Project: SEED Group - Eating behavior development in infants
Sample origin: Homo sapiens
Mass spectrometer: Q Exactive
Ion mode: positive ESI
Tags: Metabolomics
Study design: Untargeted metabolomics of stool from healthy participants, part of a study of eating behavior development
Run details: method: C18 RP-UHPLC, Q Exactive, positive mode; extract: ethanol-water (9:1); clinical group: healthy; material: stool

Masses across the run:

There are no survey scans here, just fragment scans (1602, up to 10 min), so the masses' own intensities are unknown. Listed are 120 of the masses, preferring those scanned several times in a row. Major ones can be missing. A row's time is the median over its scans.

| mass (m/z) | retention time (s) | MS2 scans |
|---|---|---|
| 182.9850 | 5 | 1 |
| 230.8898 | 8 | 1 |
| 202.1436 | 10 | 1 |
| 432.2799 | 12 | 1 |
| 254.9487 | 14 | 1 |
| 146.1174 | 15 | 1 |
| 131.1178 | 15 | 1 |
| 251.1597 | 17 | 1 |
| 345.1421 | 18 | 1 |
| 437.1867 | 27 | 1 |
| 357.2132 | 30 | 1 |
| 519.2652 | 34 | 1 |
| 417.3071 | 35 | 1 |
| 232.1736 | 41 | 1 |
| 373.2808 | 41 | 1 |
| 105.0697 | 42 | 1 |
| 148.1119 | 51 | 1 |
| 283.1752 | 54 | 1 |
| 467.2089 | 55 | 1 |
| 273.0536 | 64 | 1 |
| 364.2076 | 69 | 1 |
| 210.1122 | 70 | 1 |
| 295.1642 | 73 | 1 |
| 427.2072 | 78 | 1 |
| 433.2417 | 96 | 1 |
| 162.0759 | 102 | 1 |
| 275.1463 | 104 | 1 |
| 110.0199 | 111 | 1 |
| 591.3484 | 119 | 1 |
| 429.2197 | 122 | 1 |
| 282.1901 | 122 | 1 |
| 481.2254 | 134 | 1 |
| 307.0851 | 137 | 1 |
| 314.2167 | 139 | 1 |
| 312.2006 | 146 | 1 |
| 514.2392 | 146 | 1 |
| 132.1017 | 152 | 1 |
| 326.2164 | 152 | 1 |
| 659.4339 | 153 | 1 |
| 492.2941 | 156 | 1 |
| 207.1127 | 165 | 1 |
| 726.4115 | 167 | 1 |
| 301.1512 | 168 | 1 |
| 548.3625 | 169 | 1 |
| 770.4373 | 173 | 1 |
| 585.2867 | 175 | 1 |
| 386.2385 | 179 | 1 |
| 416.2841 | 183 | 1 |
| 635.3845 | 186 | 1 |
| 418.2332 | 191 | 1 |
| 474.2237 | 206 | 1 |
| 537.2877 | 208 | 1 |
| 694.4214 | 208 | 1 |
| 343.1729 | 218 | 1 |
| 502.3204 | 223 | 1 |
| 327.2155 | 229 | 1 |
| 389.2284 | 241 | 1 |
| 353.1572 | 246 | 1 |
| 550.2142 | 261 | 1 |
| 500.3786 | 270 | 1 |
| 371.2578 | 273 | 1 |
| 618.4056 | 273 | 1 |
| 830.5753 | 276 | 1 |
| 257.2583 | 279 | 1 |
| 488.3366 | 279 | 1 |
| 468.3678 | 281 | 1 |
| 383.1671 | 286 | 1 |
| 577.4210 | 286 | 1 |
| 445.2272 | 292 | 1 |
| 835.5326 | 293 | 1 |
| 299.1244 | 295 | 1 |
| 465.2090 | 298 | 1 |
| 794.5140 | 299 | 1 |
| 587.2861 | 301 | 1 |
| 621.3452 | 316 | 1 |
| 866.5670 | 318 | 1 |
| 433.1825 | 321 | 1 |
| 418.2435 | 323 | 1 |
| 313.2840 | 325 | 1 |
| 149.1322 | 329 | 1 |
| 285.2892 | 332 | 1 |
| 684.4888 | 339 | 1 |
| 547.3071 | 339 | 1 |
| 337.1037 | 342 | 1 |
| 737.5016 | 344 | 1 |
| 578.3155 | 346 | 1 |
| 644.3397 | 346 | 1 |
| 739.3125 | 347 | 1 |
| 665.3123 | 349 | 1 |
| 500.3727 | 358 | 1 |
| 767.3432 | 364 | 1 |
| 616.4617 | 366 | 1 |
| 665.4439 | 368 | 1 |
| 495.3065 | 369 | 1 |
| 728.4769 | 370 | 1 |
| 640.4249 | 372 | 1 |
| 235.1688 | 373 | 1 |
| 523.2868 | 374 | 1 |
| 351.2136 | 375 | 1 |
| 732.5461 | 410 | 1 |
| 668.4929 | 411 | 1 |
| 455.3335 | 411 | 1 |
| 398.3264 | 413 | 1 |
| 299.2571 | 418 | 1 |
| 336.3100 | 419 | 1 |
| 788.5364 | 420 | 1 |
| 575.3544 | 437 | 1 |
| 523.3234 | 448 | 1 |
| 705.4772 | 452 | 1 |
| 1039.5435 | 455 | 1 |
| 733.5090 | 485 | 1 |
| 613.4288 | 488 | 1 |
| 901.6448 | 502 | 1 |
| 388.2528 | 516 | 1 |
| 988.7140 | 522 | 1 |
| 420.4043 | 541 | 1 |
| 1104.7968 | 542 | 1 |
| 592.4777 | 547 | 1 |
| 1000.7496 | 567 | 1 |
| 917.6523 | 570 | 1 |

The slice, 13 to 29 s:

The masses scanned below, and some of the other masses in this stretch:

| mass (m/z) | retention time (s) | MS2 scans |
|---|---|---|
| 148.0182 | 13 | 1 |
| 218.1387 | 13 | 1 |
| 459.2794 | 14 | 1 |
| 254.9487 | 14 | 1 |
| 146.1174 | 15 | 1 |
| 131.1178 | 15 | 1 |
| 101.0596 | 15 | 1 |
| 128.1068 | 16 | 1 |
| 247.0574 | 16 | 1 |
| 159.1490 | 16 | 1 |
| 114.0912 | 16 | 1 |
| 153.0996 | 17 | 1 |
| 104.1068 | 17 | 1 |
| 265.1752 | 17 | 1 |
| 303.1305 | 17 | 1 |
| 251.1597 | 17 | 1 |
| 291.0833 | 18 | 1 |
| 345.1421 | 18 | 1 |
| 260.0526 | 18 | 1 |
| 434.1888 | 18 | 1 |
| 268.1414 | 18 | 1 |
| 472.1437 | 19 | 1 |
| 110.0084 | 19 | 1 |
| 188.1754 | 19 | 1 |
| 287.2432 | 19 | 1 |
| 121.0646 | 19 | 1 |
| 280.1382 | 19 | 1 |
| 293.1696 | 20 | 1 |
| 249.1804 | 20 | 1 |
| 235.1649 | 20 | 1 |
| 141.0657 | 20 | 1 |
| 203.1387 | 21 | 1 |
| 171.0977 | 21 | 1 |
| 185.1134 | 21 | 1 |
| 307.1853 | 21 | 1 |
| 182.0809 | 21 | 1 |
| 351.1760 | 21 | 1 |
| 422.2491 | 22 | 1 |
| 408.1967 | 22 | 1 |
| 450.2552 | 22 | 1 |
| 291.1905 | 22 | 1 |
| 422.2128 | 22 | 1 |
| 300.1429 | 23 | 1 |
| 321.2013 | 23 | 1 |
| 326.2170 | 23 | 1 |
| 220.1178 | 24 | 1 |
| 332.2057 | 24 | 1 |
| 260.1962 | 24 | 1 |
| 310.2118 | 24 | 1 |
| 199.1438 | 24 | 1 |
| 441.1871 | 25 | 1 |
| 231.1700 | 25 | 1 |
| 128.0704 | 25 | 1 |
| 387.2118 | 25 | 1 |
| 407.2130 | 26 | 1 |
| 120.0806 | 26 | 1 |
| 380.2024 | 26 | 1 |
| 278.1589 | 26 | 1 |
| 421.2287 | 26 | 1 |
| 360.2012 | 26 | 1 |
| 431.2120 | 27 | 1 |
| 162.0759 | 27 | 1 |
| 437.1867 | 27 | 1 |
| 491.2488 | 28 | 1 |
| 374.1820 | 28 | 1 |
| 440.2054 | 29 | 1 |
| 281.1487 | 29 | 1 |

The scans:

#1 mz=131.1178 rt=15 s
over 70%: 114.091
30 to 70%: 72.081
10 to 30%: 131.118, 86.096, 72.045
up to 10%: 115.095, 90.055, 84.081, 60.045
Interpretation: C6H14N2O, seen as [M+H]+. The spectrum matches N-acetylputrescine, CC(=O)NCCCCN (MSI level 2). Class: Organic acids and derivatives > Carboximidic acids and derivatives.
Assigned peaks: 60.045 = C2H6NO+ (loss of C4H9N) | 72.045 = C3H6NO+ (loss of C3H9N) | 72.081 = C4H10N+ (piece *CCCCN) | 84.081 = C5H10N+ (loss of CH5NO) | 86.096 = C5H12N+ (loss of CH3NO) | 114.091 = C6H12NO+ (loss of NH3) | 131.118 = C6H15N2O+ (precursor)

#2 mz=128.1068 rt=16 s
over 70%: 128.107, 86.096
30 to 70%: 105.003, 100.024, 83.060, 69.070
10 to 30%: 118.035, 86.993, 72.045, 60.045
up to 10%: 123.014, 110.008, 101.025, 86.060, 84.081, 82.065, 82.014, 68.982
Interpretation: Ion formula C7H14NO+; adduct and structure open. Estimated probability 0.97.
Assigned peaks: 60.045 = C2H6NO+ (loss of C5H8) | 69.070 = C5H9+ (loss of C2H5NO) | 72.045 = C3H6NO+ (loss of C4H8) | 82.065 = C5H8N+ (loss of C2H6O) | 84.081 = C5H10N+ (loss of C2H4O) | 86.060 = C4H8NO+ (loss of C3H6) | 86.096 = C5H12N+ (loss of C2H2O) | 128.107 = C7H14NO+ (precursor)

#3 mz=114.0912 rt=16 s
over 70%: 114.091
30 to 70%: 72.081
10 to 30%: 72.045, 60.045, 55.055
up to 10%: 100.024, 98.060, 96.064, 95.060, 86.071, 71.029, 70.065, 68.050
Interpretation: Elutes with scan 1, and the two masses fit one molecule, C6H14N2O, as [M+H]+ there and [M+H-NH3]+ here. So this ion is probably C6H12NO+.
Assigned peaks: 55.055 = C4H7+ (loss of C2H5NO) | 60.045 = C2H6NO+ (loss of C4H6) | 70.065 = C4H8N+ (loss of C2H4O) | 72.045 = C3H6NO+ (loss of C3H6) | 72.081 = C4H10N+ (loss of C2H2O) | 98.060 = C5H8NO+ (loss of CH4) | 114.091 = C6H12NO+ (precursor)

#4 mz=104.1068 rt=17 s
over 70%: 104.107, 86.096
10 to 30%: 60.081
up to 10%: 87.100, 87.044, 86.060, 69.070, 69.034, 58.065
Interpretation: Ion formula C5H14NO+; adduct and structure open. Estimated probability 1.00.
Assigned peaks: 60.081 = C3H10N+ (loss of C2H4O) | 69.070 = C5H9+ (loss of H2O + NH3) | 86.096 = C5H12N+ (loss of H2O) | 104.107 = C5H14NO+ (precursor)

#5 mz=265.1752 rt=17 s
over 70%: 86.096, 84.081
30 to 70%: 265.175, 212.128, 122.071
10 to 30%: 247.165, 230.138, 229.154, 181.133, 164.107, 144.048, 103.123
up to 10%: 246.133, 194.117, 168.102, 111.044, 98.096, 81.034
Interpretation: Likely formula C11H24N2O5 ([M+H]+, ion C11H25N2O5+). Estimated probability 0.98. Class: Organooxygen compounds.
Assigned peaks: 81.034 = C5H5O+ | 84.081 = C5H10N+ | 86.096 = C5H12N+ | 98.096 = C6H12N+ | 103.123 = C5H15N2+ | 111.044 = C6H7O2+ | 164.107 = C10H14NO+ | 168.102 = C9H14NO2+ | 181.133 = C10H17N2O+ | 194.117 = C11H16NO2+ | 212.128 = C11H18NO3+ (loss of 2 H2O + NH3) | 229.154 = C11H21N2O3+ (loss of 2 H2O) | 230.138 = C11H20NO4+ (loss of H2O + NH3) | 247.165 = C11H23N2O4+ (loss of H2O) | 265.175 = C11H25N2O5+ (precursor)
Structure candidates for C11H24N2O5 [M+H]+, most likely first: NCCCCCNCC(=O)C(O)C(O)C(O)CO (in silico), p=0.13 | NCCCCCNC(C=O)C(O)C(O)C(O)CO (in silico), p=0.03 | other, p=0.84

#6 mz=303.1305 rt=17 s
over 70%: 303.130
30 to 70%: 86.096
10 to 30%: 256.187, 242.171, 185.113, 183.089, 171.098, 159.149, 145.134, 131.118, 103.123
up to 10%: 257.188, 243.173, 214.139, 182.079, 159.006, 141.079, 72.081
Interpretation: Comes out with scan 5, and together they fit one molecule, C11H24N2O5, as [M+H]+ there and [M+K]+ here. From this scan alone: Losses from the precursor: C6H10O5 to 141.079. Small ions: 159.149 C8H19N2O+, 145.134 C7H17N2O+, 131.118 C6H15N2O+, 103.123 C5H15N2+, 86.096 C5H12N+, 72.081 C4H10N+. Often a marker: 86.096 (leucine or isoleucine immonium); isomers are possible. No formula scored well. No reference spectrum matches.

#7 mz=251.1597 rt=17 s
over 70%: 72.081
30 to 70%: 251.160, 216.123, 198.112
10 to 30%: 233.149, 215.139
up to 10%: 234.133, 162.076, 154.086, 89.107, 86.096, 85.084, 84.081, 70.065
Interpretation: Likely formula C10H22N2O5 ([M+H]+, ion C10H23N2O5+). Estimated probability 1.00. Class: Organooxygen compounds.
Assigned peaks: 70.065 = C4H8N+ | 72.081 = C4H10N+ | 84.081 = C5H10N+ | 89.107 = C4H13N2+ | 198.112 = C10H16NO3+ (loss of 2 H2O + NH3) | 215.139 = C10H19N2O3+ (loss of 2 H2O) | 216.123 = C10H18NO4+ (loss of H2O + NH3) | 233.149 = C10H21N2O4+ (loss of H2O) | 234.133 = C10H20NO5+ (loss of NH3) | 251.160 = C10H23N2O5+ (precursor)
Structure candidates for C10H22N2O5 [M+H]+, most likely first: NCCCCNCC(=O)C(O)C(O)C(O)CO (in silico), p=0.05 | NCCCCNC1C(O)OC(CO)C(O)C1O (in silico), p=0.04 | NCCCCNCC1(O)OC(CO)C(O)C1O (in silico), p=0.04 | NCCCCNC(C=O)C(O)C(O)C(O)CO (in silico), p=0.03 | other, p=0.84

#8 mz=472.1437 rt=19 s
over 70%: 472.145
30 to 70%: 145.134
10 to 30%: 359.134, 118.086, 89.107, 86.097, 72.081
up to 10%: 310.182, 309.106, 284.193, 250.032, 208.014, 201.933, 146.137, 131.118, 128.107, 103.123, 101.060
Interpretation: Likely formula C17H31N5O4S2 ([M+K]+, ion C17H31KN5O4S2+). This ion alone may not settle the call. Estimated probability 0.74.
Assigned peaks: 72.081 = C4H10N+ | 86.097 = C5H12N+ | 89.107 = C4H13N2+ | 101.060 = C5H9O2+ | 103.123 = C5H15N2+ | 118.086 = C5H12NO2+ | 128.107 = C7H14NO+ | 131.118 = C6H15N2O+ | 145.134 = C7H17N2O+ | 359.134 = C13H28KN4OS2+ | 472.145 = C17H31KN5O4S2+ (precursor)

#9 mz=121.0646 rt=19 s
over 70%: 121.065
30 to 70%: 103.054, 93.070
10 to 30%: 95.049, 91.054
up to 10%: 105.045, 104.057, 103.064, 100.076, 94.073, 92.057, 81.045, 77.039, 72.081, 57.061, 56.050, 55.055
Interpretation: Ion formula C8H9O+; adduct and structure open. Estimated probability 1.00.
Assigned peaks: 55.055 = C4H7+ (loss of C4H2O) | 91.054 = C7H7+ (loss of CH2O) | 93.070 = C7H9+ (loss of CO) | 95.049 = C6H7O+ (loss of C2H2) | 103.054 = C8H7+ (loss of H2O) | 121.065 = C8H9O+ (precursor)

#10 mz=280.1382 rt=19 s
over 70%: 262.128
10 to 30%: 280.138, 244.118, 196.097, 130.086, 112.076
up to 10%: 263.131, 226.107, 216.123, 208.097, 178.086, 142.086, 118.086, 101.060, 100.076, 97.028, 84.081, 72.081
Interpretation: Level 3: related to the [M+H]+ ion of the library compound, CC(CO)NC(C=O)C(O)C(O)C(O)CO, with +C2H2O (+42.0106 Da). Formula C11H21NO7, [M+H]+. The link is tentative.
Assigned peaks: 84.081 = C5H10N+ | 97.028 = C5H5O2+ | 100.076 = C5H10NO+ | 112.076 = C6H10NO+ | 118.086 = C5H12NO2+ | 130.086 = C6H12NO2+ | 142.086 = C7H12NO2+ | 196.097 = C10H14NO3+ | 208.097 = C11H14NO3+ | 216.123 = C10H18NO4+ (loss of CH2O2 + H2O) | 226.107 = C11H16NO4+ (loss of 3 H2O) | 244.118 = C11H18NO5+ (loss of 2 H2O) | 262.128 = C11H20NO6+ (loss of H2O) | 280.138 = C11H22NO7+ (precursor)

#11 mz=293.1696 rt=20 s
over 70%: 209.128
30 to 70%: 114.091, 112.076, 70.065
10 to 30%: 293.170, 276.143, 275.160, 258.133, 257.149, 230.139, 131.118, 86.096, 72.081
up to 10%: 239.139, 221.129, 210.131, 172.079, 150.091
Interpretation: Likely formula C12H24N2O6 ([M+H]+, ion C12H25N2O6+). Estimated probability 0.99.
Assigned peaks: 70.065 = C4H8N+ | 72.081 = C4H10N+ | 86.096 = C5H12N+ | 112.076 = C6H10NO+ | 114.091 = C6H12NO+ | 131.118 = C6H15N2O+ | 150.091 = C9H12NO+ | 209.128 = C11H17N2O2+ | 221.129 = C12H17N2O2+ | 230.139 = C11H20NO4+ (loss of CH5NO2) | 239.139 = C12H19N2O3+ (loss of 3 H2O) | 257.149 = C12H21N2O4+ (loss of 2 H2O) | 258.133 = C12H20NO5+ (loss of H2O + NH3) | 275.160 = C12H23N2O5+ (loss of H2O) | 276.143 = C12H22NO6+ (loss of NH3) | 293.170 = C12H25N2O6+ (precursor)

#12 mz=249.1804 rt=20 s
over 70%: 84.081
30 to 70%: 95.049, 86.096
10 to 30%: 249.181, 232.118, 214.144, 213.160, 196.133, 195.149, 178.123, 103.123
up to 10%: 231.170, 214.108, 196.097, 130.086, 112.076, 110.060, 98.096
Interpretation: Likely formula C11H24N2O4 ([M+H]+, ion C11H25N2O4+). Estimated probability 0.96.
Assigned peaks: 84.081 = C5H10N+ | 86.096 = C5H12N+ | 95.049 = C6H7O+ | 103.123 = C5H15N2+ | 112.076 = C6H10NO+ | 130.086 = C6H12NO2+ | 178.123 = C11H16NO+ | 195.149 = C11H19N2O+ (loss of 3 H2O) | 196.133 = C11H18NO2+ (loss of 2 H2O + NH3) | 213.160 = C11H21N2O2+ (loss of 2 H2O) | 214.144 = C11H20NO3+ (loss of H2O + NH3) | 231.170 = C11H23N2O3+ (loss of H2O) | 249.181 = C11H25N2O4+ (precursor)

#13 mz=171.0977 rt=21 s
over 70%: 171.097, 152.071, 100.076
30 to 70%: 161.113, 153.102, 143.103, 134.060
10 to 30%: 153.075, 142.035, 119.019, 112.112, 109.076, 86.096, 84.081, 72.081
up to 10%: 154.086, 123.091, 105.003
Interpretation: Losses from the precursor: CO to 143.103. No formula scored well. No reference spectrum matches.

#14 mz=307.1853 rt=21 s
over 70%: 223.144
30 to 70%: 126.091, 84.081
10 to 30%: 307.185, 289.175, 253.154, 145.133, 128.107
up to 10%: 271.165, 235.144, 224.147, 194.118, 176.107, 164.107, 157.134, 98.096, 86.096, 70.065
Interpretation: Likely formula C13H26N2O6 ([M+H]+, ion C13H27N2O6+). Estimated probability 1.00. Class: Organooxygen compounds.
Assigned peaks: 84.081 = C5H10N+ | 86.096 = C5H12N+ | 126.091 = C7H12NO+ | 128.107 = C7H14NO+ | 145.133 = C7H17N2O+ | 157.134 = C8H17N2O+ | 164.107 = C10H14NO+ | 176.107 = C11H14NO+ | 223.144 = C12H19N2O2+ | 235.144 = C13H19N2O2+ | 253.154 = C13H21N2O3+ (loss of 3 H2O) | 271.165 = C13H23N2O4+ (loss of 2 H2O) | 289.175 = C13H25N2O5+ (loss of H2O) | 307.185 = C13H27N2O6+ (precursor)
Structure candidates for C13H26N2O6 [M+H]+, most likely first: CC(=O)NCCCCCNCC(=O)C(O)C(O)C(O)CO (in silico), p=0.18 | CC(=O)NCCCCCNCC1(O)OC(CO)C(O)C1O (in silico), p=0.03 | other, p=0.79

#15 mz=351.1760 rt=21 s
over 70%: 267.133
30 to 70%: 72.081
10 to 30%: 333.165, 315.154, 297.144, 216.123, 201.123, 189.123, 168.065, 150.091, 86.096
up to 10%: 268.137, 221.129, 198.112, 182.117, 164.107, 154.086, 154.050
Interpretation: Likely formula C14H26N2O8 ([M+H]+, ion C14H27N2O8+). Estimated probability 0.93.
Assigned peaks: 72.081 = C4H10N+ | 86.096 = C5H12N+ | 150.091 = C9H12NO+ | 154.050 = C7H8NO3+ | 154.086 = C8H12NO2+ | 164.107 = C10H14NO+ | 168.065 = C8H10NO3+ | 182.117 = C10H16NO2+ | 189.123 = C8H17N2O3+ | 198.112 = C10H16NO3+ | 201.123 = C9H17N2O3+ | 216.123 = C10H18NO4+ | 221.129 = C12H17N2O2+ | 267.133 = C13H19N2O4+ | 297.144 = C14H21N2O5+ (loss of 3 H2O) | 315.154 = C14H23N2O6+ (loss of 2 H2O) | 333.165 = C14H25N2O7+ (loss of H2O)
Structure candidates for C14H26N2O8 [M+H]+, most likely first: CC(=O)NC(CCCCNCC(=O)C(O)C(O)C(O)CO)C(=O)O (in silico), p=0.12 | CC(=O)NC(CCCCNCC1(O)OCC(O)C(O)C1O)C(=O)O, p=0.05 | other, p=0.83

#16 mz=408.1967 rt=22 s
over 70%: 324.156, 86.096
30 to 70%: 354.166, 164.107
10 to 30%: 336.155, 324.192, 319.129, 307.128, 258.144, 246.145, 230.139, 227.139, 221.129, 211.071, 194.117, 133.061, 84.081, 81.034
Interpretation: Likely formula C16H29N3O9 ([M+H]+, ion C16H30N3O9+). Estimated probability 0.95. Class: Carboxylic acids and derivatives.
Assigned peaks: 81.034 = C5H5O+ | 84.081 = C5H10N+ | 86.096 = C5H12N+ | 133.061 = C4H9N2O3+ | 164.107 = C10H14NO+ | 194.117 = C11H16NO2+ | 211.071 = C9H11N2O4+ | 221.129 = C12H17N2O2+ | 227.139 = C11H19N2O3+ | 230.139 = C11H20NO4+ | 246.145 = C10H20N3O4+ | 258.144 = C11H20N3O4+ | 307.128 = C15H19N2O5+ | 319.129 = C16H19N2O5+ | 324.156 = C15H22N3O5+ | 336.155 = C16H22N3O5+ | 354.166 = C16H24N3O6+ (loss of 3 H2O)
Structure candidates for C16H29N3O9 [M+H]+, most likely first: CCC(C)C(NCC1(O)OCC(O)C(O)C1O)C(=O)NC(CC(N)=O)C(=O)O, p=0.10 | CC(C)CC(NCC(=O)C(O)C(O)C(O)CO)C(=O)NC(CC(N)=O)C(=O)O (in silico), p=0.07 | other, p=0.83

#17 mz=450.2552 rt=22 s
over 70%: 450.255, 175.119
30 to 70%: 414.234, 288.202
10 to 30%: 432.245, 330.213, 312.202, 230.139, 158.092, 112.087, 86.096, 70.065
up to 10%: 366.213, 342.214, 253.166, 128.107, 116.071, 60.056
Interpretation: Likely formula C18H35N5O8 ([M+H]+, ion C18H36N5O8+). Estimated probability 0.98. Class: Carboxylic acids and derivatives.
Assigned peaks: 70.065 = C4H8N+ | 86.096 = C5H12N+ | 112.087 = C5H10N3+ | 116.071 = C5H10NO2+ | 128.107 = C7H14NO+ | 158.092 = C6H12N3O2+ | 175.119 = C6H15N4O2+ | 230.139 = C11H20NO4+ | 253.166 = C12H21N4O2+ | 288.202 = C12H26N5O3+ | 330.213 = C14H28N5O4+ | 342.214 = C15H28N5O4+ | 414.234 = C18H32N5O6+ (loss of 2 H2O) | 432.245 = C18H34N5O7+ (loss of H2O) | 450.255 = C18H36N5O8+ (precursor)

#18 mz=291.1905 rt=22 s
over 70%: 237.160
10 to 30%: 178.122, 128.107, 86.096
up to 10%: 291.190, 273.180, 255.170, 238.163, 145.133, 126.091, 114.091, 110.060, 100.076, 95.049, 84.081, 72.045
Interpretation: Likely formula C13H26N2O5 ([M+H]+, ion C13H27N2O5+). Estimated probability 0.97.
Assigned peaks: 84.081 = C5H10N+ | 86.096 = C5H12N+ | 95.049 = C6H7O+ | 100.076 = C5H10NO+ | 110.060 = C6H8NO+ | 128.107 = C7H14NO+ | 145.133 = C7H17N2O+ | 178.122 = C11H16NO+ | 237.160 = C13H21N2O2+ (loss of 3 H2O) | 291.190 = C13H27N2O5+ (precursor)

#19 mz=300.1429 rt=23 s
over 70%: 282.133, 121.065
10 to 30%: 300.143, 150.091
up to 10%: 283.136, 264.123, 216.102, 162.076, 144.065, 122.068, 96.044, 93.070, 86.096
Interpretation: Likely formula C14H21NO6 ([M+H]+, ion C14H22NO6+). Estimated probability 1.00.
Assigned peaks: 121.065 = C8H9O+ | 144.065 = C6H10NO3+ | 150.091 = C9H12NO+ | 162.076 = C6H12NO4+ | 264.123 = C14H18NO4+ (loss of 2 H2O) | 282.133 = C14H20NO5+ (loss of H2O) | 300.143 = C14H22NO6+ (precursor)
Structure candidates for C14H21NO6 [M+H]+, most likely first: Oc1ccc(CCNCC2(O)OCC(O)C(O)C2O)cc1 (in silico), p=0.06 | OCC1OC(O)(CNCCc2ccc(O)cc2)C(O)C1O (in silico), p=0.05 | other, p=0.89

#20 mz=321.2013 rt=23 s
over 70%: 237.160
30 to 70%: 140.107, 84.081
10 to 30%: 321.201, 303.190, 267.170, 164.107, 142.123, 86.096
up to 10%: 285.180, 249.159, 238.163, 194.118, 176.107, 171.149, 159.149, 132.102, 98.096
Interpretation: Likely formula C14H28N2O6 ([M+H]+, ion C14H29N2O6+). Estimated probability 0.97.
Assigned peaks: 84.081 = C5H10N+ | 86.096 = C5H12N+ | 98.096 = C6H12N+ | 132.102 = C6H14NO2+ | 140.107 = C8H14NO+ | 142.123 = C8H16NO+ | 159.149 = C8H19N2O+ | 164.107 = C10H14NO+ | 171.149 = C9H19N2O+ | 176.107 = C11H14NO+ | 237.160 = C13H21N2O2+ | 249.159 = C14H21N2O2+ | 267.170 = C14H23N2O3+ (loss of 3 H2O) | 285.180 = C14H25N2O4+ (loss of 2 H2O) | 303.190 = C14H27N2O5+ (loss of H2O) | 321.201 = C14H29N2O6+ (precursor)
Structure candidates for C14H28N2O6 [M+H]+, most likely first: CCC(=O)NCCCCCNCC(=O)C(O)C(O)C(O)CO (in silico), p=0.20 | other, p=0.80

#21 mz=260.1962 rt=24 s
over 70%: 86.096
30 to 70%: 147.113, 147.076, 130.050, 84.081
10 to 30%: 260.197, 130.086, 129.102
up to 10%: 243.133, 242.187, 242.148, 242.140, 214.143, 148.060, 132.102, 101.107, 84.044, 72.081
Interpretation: Ion formula C12H26N3O3+; adduct and structure open. Estimated probability 1.00.
Assigned peaks: 84.044 = C4H6NO+ | 84.081 = C5H10N+ | 86.096 = C5H12N+ | 129.102 = C6H13N2O+ | 130.050 = C5H8NO3+ | 130.086 = C6H12NO2+ | 147.076 = C5H11N2O3+ | 147.113 = C6H15N2O2+ | 214.143 = C11H20NO3+ (loss of CH6N2) | 260.197 = C12H26N3O3+ (precursor)

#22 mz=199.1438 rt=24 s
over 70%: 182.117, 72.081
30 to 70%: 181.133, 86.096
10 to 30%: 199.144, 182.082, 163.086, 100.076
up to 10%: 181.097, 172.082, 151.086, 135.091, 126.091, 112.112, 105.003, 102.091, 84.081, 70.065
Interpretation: Ion formula C10H19N2O2+; adduct and structure open. Estimated probability 0.99.
Assigned peaks: 70.065 = C4H8N+ | 72.081 = C4H10N+ | 84.081 = C5H10N+ | 86.096 = C5H12N+ | 100.076 = C5H10NO+ (loss of C5H9NO) | 102.091 = C5H12NO+ (loss of C5H7NO) | 112.112 = C7H14N+ (loss of C3H5NO2) | 126.091 = C7H12NO+ (loss of C3H7NO) | 135.091 = C8H11N2+ | 151.086 = C8H11N2O+ | 181.133 = C10H17N2O+ (loss of H2O) | 182.117 = C10H16NO2+ (loss of NH3) | 199.144 = C10H19N2O2+ (precursor)

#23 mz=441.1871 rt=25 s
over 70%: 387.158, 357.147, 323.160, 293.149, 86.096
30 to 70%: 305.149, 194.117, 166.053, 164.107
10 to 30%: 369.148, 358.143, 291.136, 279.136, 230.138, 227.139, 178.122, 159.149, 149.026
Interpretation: Ion formula probably C20H29N2O9+. A better scan would help confirm this. Estimated probability 0.65.
Assigned peaks: 86.096 = C5H12N+ | 159.149 = C8H19N2O+ | 164.107 = C10H14NO+ | 166.053 = C11H6N2+• | 178.122 = C11H16NO+ | 194.117 = C11H16NO2+ | 227.139 = C11H19N2O3+ | 230.138 = C11H20NO4+ | 293.149 = C15H21N2O4+ | 305.149 = C16H21N2O4+ | 323.160 = C16H23N2O5+

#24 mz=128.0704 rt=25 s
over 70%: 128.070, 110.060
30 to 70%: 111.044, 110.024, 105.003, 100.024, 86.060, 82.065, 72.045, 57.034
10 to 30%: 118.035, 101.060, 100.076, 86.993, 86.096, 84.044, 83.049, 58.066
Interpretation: Likely formula C6H9NO2 ([M+H]+, ion C6H10NO2+). Estimated probability 0.74.
Assigned peaks: 57.034 = C3H5O+ (loss of C3H5NO) | 58.066 = C3H8N+ (loss of C3H2O2) | 72.045 = C3H6NO+ (loss of C3H4O) | 82.065 = C5H8N+ (loss of CH2O2) | 83.049 = C5H7O+ (loss of CH3NO) | 84.044 = C4H6NO+ (loss of C2H4O) | 86.060 = C4H8NO+ (loss of C2H2O) | 100.076 = C5H10NO+ (loss of CO) | 101.060 = C5H9O2+ (loss of HCN) | 110.060 = C6H8NO+ (loss of H2O) | 111.044 = C6H7O2+ (loss of NH3) | 128.070 = C6H10NO2+ (precursor)

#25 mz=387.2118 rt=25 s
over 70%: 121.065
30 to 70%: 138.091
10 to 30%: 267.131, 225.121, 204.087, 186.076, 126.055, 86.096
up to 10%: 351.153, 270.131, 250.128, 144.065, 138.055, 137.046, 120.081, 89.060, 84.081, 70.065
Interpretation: Ion formula probably C18H31N2O7+. Estimated probability 0.58.
Assigned peaks: 70.065 = C4H8N+ | 84.081 = C5H10N+ | 86.096 = C5H12N+ | 89.060 = C4H9O2+ | 120.081 = C8H10N+ | 121.065 = C8H9O+ | 126.055 = C6H8NO2+ | 138.055 = C7H8NO2+ | 138.091 = C8H12NO+ | 144.065 = C6H10NO3+ | 186.076 = C8H12NO4+ | 204.087 = C8H14NO5+ | 250.128 = C10H20NO6+

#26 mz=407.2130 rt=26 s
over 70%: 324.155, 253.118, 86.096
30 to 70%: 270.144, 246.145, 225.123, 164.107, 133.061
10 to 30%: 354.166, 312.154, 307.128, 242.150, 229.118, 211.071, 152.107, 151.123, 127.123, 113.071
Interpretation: Small ions: 164.107 C10H14NO+, 152.107 C9H14NO+, 151.123 C9H15N2+, 127.123 C7H15N2+, 113.071 C5H9N2O+, 86.096 C5H12N+. Often a marker: 86.096 (leucine or isoleucine immonium); isomers are possible. Formula candidates: C16H31N4O8+ 0.22. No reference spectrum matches.

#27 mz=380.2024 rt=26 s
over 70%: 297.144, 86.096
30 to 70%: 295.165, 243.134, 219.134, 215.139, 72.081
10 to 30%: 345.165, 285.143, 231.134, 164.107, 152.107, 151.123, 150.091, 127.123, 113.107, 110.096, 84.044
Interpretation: Ion formula probably C15H30N3O8+. This ion alone may not settle the call. Estimated probability 0.55.
Assigned peaks: 72.081 = C4H10N+ | 84.044 = C4H6NO+ | 86.096 = C5H12N+ | 110.096 = C7H12N+ | 113.107 = C6H13N2+ | 127.123 = C7H15N2+ | 150.091 = C9H12NO+ | 151.123 = C9H15N2+ | 152.107 = C9H14NO+ | 164.107 = C10H14NO+ | 215.139 = C10H19N2O3+ | 219.134 = C9H19N2O4+ | 231.134 = C10H19N2O4+ | 243.134 = C11H19N2O4+ | 285.143 = C13H21N2O5+ | 297.144 = C14H21N2O5+ | 345.165 = C15H25N2O7+ (loss of H2O + NH3)

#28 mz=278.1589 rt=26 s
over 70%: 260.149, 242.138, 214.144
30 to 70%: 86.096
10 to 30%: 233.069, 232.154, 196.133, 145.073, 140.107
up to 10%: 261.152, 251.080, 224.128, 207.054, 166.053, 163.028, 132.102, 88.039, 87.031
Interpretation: Likely formula C12H23NO6 ([M+H]+, ion C12H24NO6+). Estimated probability 0.96.
Assigned peaks: 86.096 = C5H12N+ | 88.039 = C3H6NO2+ | 132.102 = C6H14NO2+ | 140.107 = C8H14NO+ | 196.133 = C11H18NO2+ | 214.144 = C11H20NO3+ (loss of CH2O2 + H2O) | 224.128 = C12H18NO3+ (loss of 3 H2O) | 232.154 = C11H22NO4+ (loss of CH2O2) | 242.138 = C12H20NO4+ (loss of 2 H2O) | 260.149 = C12H22NO5+ (loss of H2O)

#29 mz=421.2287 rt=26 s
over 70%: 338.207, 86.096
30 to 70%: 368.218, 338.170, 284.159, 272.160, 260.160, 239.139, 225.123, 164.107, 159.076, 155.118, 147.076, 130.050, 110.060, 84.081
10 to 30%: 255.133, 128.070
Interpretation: Ion formula probably C17H33N4O8+. A better scan would help confirm this. Estimated probability 0.76.
Assigned peaks: 84.081 = C5H10N+ | 86.096 = C5H12N+ | 110.060 = C6H8NO+ | 128.070 = C6H10NO2+ | 130.050 = C5H8NO3+ | 147.076 = C5H11N2O3+ | 155.118 = C8H15N2O+ | 159.076 = C6H11N2O3+ | 164.107 = C10H14NO+ | 225.123 = C11H17N2O3+ | 239.139 = C12H19N2O3+ | 255.133 = C12H19N2O4+ | 260.160 = C11H22N3O4+ | 272.160 = C12H22N3O4+ | 284.159 = C13H22N3O4+ | 338.170 = C16H24N3O5+

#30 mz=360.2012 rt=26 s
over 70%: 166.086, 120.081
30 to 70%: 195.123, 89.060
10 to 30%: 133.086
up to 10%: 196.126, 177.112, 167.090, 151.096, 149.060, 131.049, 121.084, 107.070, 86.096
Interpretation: The ion is best explained as C17H30NO7+.
Assigned peaks: 89.060 = C4H9O2+ | 166.086 = C9H12NO2+ | 195.123 = C8H19O5+

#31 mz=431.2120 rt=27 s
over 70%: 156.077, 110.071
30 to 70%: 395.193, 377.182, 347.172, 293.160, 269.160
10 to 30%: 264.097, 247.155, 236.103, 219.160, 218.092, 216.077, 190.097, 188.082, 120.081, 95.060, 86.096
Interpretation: Likely formula C18H30N4O8 ([M+H]+, ion C18H31N4O8+). Estimated probability 0.93. Class: Carboxylic acids and derivatives.
Assigned peaks: 86.096 = C5H12N+ | 95.060 = C5H7N2+ | 110.071 = C5H8N3+ | 120.081 = C8H10N+ | 156.077 = C6H10N3O2+ | 188.082 = C10H10N3O+ | 190.097 = C10H12N3O+ | 216.077 = C11H10N3O2+ | 218.092 = C11H12N3O2+ | 219.160 = C12H19N4+ | 236.103 = C11H14N3O3+ | 247.155 = C13H19N4O+ | 269.160 = C12H21N4O3+ | 347.172 = C17H23N4O4+ | 377.182 = C18H25N4O5+ (loss of 3 H2O) | 395.193 = C18H27N4O6+ (loss of 2 H2O)

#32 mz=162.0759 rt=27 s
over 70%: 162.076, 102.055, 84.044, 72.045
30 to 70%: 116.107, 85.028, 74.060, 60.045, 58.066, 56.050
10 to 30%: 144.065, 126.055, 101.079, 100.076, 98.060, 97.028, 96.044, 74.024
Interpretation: Ion formula C6H12NO4+; adduct and structure open. Estimated probability 1.00.
Assigned peaks: 56.050 = C3H6N+ | 58.066 = C3H8N+ | 60.045 = C2H6NO+ | 72.045 = C3H6NO+ (loss of C3H6O3) | 74.024 = C2H4NO2+ (loss of C4H8O2) | 74.060 = C3H8NO+ (loss of C3H4O3) | 84.044 = C4H6NO+ (loss of C2H6O3) | 85.028 = C4H5O2+ (loss of C2H7NO2) | 96.044 = C5H6NO+ | 97.028 = C5H5O2+ | 98.060 = C5H8NO+ (loss of CH2O2 + H2O) | 100.076 = C5H10NO+ (loss of CH2O3) | 102.055 = C4H8NO2+ (loss of C2H4O2) | 126.055 = C6H8NO2+ (loss of 2 H2O) | 144.065 = C6H10NO3+ (loss of H2O) | 162.076 = C6H12NO4+ (precursor)

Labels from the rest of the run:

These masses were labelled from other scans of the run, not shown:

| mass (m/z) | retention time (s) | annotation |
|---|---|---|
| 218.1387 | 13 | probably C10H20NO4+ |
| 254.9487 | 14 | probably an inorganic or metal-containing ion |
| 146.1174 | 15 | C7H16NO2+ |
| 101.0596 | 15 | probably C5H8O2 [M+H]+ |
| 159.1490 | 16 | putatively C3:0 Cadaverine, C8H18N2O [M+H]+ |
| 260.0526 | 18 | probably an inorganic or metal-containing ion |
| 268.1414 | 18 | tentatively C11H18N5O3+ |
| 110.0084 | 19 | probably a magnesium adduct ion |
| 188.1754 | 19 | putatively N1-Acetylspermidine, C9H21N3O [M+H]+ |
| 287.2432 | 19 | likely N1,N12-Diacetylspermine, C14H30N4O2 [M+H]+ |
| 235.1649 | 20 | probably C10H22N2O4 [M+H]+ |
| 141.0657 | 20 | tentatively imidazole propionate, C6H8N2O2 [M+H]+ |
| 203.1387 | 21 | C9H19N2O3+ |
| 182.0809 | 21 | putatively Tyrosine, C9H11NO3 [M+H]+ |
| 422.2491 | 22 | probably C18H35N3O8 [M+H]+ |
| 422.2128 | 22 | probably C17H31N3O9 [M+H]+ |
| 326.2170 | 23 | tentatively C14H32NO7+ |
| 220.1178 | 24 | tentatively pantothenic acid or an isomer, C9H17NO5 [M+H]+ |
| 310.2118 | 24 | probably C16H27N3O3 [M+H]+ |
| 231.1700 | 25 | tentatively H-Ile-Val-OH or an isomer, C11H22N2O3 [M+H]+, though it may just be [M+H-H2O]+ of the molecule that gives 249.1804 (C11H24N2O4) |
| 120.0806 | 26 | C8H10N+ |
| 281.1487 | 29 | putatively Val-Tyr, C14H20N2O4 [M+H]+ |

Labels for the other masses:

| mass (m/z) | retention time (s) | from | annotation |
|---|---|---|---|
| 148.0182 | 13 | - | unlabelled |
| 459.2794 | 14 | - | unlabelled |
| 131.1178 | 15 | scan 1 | putatively N-acetylputrescine, C6H14N2O [M+H]+ |
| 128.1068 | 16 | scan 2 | C7H14NO+ |
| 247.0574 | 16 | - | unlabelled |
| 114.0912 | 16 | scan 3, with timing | probably [M+H-NH3]+ of the molecule that gives 131.1178 (putatively N-acetylputrescine) |
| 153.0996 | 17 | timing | probably [M+Na]+ of the molecule that gives 131.1178 (putatively N-acetylputrescine) |
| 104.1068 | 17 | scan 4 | C5H14NO+ |
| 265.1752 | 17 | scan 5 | probably C11H24N2O5 [M+H]+ |
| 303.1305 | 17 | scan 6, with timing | probably [M+K]+ of the molecule that gives 265.1752 (C11H24N2O5) |
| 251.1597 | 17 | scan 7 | probably C10H22N2O5 [M+H]+ |
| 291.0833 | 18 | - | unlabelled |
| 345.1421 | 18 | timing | probably [M+K]+ of the molecule that gives 307.1853 (C13H26N2O6) |
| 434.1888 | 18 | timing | probably [M+H]+ of the molecule that gives 472.1437 (C17H31N5O4S2) |
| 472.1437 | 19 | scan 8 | probably C17H31N5O4S2 [M+K]+ |
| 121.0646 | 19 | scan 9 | C8H9O+ |
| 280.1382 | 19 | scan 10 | probably C11H21NO7 [M+H]+ |
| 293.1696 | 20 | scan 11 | probably C12H24N2O6 [M+H]+ |
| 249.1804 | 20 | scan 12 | probably C11H24N2O4 [M+H]+ |
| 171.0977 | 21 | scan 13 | unlabelled |
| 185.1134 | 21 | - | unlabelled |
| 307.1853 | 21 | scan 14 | probably C13H26N2O6 [M+H]+ |
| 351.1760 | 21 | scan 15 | probably C14H26N2O8 [M+H]+ |
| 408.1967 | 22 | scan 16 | probably C16H29N3O9 [M+H]+ |
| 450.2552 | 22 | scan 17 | probably C18H35N5O8 [M+H]+ |
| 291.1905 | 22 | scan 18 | probably C13H26N2O5 [M+H]+ |
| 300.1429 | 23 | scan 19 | probably C14H21NO6 [M+H]+ |
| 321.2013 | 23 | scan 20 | probably C14H28N2O6 [M+H]+ |
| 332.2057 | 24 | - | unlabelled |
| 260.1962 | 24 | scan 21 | C12H26N3O3+ |
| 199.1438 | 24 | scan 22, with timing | probably [M+H-2H2O]+ of the molecule that gives 235.1649 (C10H22N2O4) |
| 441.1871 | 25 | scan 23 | tentatively C20H29N2O9+ |
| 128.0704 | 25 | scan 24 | probably C6H9NO2 [M+H]+ |
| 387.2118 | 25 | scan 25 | tentatively C18H31N2O7+ |
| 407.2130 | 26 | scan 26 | unlabelled |
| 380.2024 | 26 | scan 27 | tentatively C15H30N3O8+ |
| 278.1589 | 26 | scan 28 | probably C12H23NO6 [M+H]+ |
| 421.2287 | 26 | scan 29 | tentatively C17H33N4O8+ |
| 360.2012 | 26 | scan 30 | C17H30NO7+ |
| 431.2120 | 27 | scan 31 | probably C18H30N4O8 [M+H]+ |
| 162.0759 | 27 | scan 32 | C6H12NO4+ |
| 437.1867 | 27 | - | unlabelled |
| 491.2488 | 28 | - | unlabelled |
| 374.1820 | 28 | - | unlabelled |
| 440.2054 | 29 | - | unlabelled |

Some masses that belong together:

- At 15 s, 3 masses probably come from one molecule, putatively N-acetylputrescine (C6H14N2O): 131.1178 [M+H]+, 153.0996 [M+Na]+ and 114.0912 [M+H-NH3]+.
- At 17 s, 2 masses probably come from one molecule, C11H24N2O5: 265.1752 [M+H]+ and 303.1305 [M+K]+.
- At 19 s, 2 masses probably come from one molecule, C17H31N5O4S2: 472.1437 [M+K]+ and 434.1888 [M+H]+.
- At 20 s, 2 masses probably come from one molecule, C10H22N2O4: 235.1649 [M+H]+ and 199.1438 [M+H-2H2O]+.
- At 21 s, 2 masses probably come from one molecule, C13H26N2O6: 307.1853 [M+H]+ and 345.1421 [M+K]+.